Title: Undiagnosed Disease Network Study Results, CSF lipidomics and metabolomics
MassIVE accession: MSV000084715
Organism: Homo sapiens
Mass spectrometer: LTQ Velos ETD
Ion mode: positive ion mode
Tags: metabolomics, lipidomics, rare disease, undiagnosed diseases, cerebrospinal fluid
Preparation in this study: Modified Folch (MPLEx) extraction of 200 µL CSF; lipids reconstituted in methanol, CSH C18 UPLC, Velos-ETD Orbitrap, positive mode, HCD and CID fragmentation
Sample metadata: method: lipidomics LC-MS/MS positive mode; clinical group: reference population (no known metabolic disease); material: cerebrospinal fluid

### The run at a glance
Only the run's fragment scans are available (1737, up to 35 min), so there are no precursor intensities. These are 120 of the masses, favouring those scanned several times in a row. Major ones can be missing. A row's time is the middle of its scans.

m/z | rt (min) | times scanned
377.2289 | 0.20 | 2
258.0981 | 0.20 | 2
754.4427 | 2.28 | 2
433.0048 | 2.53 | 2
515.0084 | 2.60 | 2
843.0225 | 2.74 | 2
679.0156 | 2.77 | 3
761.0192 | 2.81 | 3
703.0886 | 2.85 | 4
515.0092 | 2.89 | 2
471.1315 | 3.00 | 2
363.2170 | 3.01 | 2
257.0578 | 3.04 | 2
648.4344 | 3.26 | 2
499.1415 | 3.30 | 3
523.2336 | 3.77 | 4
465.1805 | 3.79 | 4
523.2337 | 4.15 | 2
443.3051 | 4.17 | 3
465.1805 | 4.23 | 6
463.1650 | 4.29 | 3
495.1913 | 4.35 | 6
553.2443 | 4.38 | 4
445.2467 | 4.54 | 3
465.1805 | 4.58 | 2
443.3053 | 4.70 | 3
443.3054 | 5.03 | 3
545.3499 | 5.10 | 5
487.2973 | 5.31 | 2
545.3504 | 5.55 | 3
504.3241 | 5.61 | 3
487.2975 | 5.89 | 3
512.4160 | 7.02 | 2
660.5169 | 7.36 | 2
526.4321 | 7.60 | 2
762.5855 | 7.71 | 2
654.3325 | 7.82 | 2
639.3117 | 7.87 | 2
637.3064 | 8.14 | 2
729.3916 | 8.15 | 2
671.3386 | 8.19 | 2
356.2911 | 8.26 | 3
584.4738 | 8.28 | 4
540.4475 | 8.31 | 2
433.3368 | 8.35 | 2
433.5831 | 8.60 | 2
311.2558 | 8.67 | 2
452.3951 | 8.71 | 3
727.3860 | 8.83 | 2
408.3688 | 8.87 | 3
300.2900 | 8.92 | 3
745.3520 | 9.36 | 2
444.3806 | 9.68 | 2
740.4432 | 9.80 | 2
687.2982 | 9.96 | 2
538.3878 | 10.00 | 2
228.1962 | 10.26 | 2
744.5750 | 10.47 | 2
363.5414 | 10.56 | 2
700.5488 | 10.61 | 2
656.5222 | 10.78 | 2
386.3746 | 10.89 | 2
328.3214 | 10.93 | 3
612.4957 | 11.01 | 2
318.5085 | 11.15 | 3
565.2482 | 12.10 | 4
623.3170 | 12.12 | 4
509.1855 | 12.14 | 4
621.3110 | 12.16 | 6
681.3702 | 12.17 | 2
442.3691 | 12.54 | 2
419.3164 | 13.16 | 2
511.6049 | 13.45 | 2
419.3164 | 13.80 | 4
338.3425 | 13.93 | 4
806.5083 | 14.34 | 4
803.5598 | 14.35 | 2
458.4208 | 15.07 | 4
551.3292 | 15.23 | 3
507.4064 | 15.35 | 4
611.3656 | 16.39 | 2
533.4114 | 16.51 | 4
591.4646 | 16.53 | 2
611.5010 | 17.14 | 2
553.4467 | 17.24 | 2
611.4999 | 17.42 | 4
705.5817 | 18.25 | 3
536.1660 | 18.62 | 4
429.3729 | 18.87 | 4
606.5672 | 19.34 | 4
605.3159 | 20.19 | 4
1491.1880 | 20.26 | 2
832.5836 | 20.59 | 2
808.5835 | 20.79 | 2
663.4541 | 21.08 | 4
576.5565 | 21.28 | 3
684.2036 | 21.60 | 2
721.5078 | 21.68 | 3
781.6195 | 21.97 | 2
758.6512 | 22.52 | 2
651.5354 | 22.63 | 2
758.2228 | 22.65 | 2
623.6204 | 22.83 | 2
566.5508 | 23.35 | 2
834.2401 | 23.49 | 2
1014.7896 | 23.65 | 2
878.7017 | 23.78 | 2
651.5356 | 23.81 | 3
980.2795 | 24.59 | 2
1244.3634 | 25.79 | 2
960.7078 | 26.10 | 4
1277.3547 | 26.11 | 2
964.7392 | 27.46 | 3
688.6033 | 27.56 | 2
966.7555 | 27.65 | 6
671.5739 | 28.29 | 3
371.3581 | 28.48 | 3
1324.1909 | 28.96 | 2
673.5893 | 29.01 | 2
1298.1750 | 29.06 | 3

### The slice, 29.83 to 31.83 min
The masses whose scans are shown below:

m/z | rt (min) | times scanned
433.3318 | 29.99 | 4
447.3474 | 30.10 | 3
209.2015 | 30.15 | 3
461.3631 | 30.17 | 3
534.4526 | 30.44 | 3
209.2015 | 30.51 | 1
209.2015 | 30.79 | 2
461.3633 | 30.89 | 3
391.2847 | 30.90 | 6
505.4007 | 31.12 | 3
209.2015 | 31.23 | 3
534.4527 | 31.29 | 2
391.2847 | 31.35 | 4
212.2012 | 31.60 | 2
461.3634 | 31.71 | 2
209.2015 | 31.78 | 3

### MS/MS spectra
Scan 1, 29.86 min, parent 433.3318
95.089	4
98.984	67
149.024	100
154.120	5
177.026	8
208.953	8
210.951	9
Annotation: Ion formula probably C27H45O4+. (p = 0.58).
Ranked candidates for C27H44O4 [M+H]+: 2-O-decyl 1-O-nonyl benzene-1,2-dicarboxylate, CCCCCCCCCCOC(=O)c1ccccc1C(=O)OCCCCCCCCC, p=0.16; something else, p=0.84
Peak formulas, by exact mass: 149.024 = C8H5O3+

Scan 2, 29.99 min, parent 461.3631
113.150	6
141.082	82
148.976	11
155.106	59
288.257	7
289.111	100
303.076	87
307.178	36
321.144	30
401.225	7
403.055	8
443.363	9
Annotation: Ion formula probably C29H49O4+. Another ion of the same compound would help confirm this. Much of the strong signal is not assigned to this ion.

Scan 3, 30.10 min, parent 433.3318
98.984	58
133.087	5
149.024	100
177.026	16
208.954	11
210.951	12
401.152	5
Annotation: Ion formula probably C27H45O4+. (p = 0.58).
Ranked candidates for C27H44O4 [M+H]+: 2-O-decyl 1-O-nonyl benzene-1,2-dicarboxylate, CCCCCCCCCCOC(=O)c1ccccc1C(=O)OCCCCCCCCC, p=0.16; something else, p=0.84
Peak formulas, by exact mass: 149.024 = C8H5O3+

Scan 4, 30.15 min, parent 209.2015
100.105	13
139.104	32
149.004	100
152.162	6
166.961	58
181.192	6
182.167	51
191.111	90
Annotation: Reads as siloxane background ion. A better scan would help confirm this. (p = 0.93)

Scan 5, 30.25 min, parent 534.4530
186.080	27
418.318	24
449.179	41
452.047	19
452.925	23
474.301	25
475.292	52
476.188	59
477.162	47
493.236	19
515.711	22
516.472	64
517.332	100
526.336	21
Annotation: Ion formula probably C33H60NO4+. A better scan would help confirm this.

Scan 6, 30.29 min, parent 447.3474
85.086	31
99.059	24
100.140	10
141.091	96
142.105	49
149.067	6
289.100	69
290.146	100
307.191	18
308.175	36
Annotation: Ion formula probably C28H47O4+. Much of the strong signal is not assigned to this ion.

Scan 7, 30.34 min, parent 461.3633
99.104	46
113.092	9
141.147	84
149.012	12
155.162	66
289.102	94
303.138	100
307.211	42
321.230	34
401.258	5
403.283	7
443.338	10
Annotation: Ion formula probably C29H49O4+. Another ion of the same compound would help confirm this. Much of the strong signal is not assigned to this ion.

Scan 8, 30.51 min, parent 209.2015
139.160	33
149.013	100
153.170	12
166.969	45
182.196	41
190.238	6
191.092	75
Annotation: The ion is C13H25N2+. A better scan would help confirm this. Much of the strong signal is not assigned to this ion.

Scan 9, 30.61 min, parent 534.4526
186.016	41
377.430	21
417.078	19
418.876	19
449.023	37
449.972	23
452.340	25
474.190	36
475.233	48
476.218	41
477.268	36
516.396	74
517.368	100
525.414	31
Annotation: Ion formula probably C33H60NO4+. A better scan would help confirm this.

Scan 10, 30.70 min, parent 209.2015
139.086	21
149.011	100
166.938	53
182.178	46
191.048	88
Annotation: The ion is C13H25N2+. A better scan would help confirm this. Much of the strong signal is not assigned to this ion.

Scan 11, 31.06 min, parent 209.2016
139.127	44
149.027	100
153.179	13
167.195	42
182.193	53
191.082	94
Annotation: The ion is C13H25N2+. A better scan would help confirm this. Much of the strong signal is not assigned to this ion.

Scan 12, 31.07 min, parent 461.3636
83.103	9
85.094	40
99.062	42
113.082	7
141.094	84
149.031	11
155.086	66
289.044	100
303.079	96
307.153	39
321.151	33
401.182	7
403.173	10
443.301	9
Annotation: By mass alone: 155.086 C12H11+, 113.082 C4H9N4+.

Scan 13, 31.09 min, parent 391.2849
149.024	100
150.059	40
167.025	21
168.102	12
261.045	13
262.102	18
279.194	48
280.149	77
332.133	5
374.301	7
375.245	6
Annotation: Ion formula probably C24H39O4+. Much of the strong signal is not assigned to this ion.

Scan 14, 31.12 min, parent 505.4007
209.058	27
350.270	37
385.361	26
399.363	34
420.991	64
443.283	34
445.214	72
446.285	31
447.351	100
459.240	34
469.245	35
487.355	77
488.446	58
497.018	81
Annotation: Ion formula probably C30H53N2O4+. A better scan would help confirm this.

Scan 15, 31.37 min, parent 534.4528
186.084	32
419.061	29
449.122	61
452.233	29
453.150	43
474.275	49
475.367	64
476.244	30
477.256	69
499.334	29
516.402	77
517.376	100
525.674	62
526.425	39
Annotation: Ion formula probably C33H60NO4+. A better scan would help confirm this.

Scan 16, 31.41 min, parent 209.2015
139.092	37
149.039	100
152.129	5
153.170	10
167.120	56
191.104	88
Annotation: Ion formula probably C13H25N2+. A better scan would help confirm this. Much of the strong signal is not assigned to this ion.

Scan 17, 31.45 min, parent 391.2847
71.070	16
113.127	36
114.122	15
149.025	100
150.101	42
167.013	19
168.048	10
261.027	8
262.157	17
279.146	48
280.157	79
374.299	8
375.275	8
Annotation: Ion formula probably C24H39O4+. Much of the strong signal is not assigned to this ion.

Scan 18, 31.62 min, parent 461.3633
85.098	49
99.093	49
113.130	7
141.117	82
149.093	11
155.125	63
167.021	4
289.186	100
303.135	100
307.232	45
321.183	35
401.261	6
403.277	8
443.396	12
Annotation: Ion formula probably C29H49O4+. Another ion of the same compound would help confirm this. Much of the strong signal is not assigned to this ion.

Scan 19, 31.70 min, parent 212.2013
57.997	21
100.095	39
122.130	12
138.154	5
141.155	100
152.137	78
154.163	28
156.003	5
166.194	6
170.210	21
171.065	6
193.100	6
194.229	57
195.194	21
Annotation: Ion formula probably C13H26NO+. A better scan would help confirm this. Much of the strong signal is not assigned to this ion.

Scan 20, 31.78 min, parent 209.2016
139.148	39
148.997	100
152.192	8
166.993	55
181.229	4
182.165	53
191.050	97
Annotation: Ion formula probably C13H25N2+. A better scan would help confirm this. Much of the strong signal is not assigned to this ion.

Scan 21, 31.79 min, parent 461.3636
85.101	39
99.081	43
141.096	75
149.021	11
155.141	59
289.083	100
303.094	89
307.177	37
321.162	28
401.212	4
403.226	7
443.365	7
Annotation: By mass alone: 99.081 C6H11O+, 85.101 C6H13+.

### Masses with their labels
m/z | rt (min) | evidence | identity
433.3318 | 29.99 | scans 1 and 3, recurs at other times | tentatively C27H45O4+ (perhaps background, or a peak's tail)
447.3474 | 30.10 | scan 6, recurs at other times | tentatively C28H47O4+ (the spectrum may be mixed) (perhaps background, or a peak's tail)
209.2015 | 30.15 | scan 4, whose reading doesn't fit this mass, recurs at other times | not assigned (perhaps background, or a peak's tail)
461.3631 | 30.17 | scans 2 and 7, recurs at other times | tentatively C29H49O4+ (the spectrum may be mixed) (perhaps background, or a peak's tail)
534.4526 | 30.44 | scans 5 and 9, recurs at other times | tentatively C33H60NO4+ (perhaps background, or a peak's tail)
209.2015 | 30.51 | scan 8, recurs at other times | probably C13H25N2+ (the spectrum may be mixed) (perhaps background, or a peak's tail)
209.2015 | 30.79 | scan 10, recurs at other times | probably C13H25N2+ (the spectrum may be mixed) (perhaps background, or a peak's tail)
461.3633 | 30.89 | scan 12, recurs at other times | not assigned (perhaps background, or a peak's tail)
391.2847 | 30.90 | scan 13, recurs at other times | tentatively C24H39O4+ (the spectrum may be mixed) (perhaps background, or a peak's tail)
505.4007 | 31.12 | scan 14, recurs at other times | tentatively C30H53N2O4+ (perhaps background, or a peak's tail)
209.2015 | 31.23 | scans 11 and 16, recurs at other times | probably C13H25N2+ (the spectrum may be mixed) (perhaps background, or a peak's tail)
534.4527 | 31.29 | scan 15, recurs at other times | tentatively C33H60NO4+ (perhaps background, or a peak's tail)
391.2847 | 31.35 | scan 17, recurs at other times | tentatively C24H39O4+ (the spectrum may be mixed) (perhaps background, or a peak's tail)
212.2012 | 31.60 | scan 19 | tentatively C13H26NO+ (the spectrum may be mixed)
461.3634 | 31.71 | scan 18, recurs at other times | tentatively C29H49O4+ (the spectrum may be mixed) (perhaps background, or a peak's tail)
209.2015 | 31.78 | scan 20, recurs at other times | tentatively C13H25N2+ (the spectrum may be mixed) (perhaps background, or a peak's tail)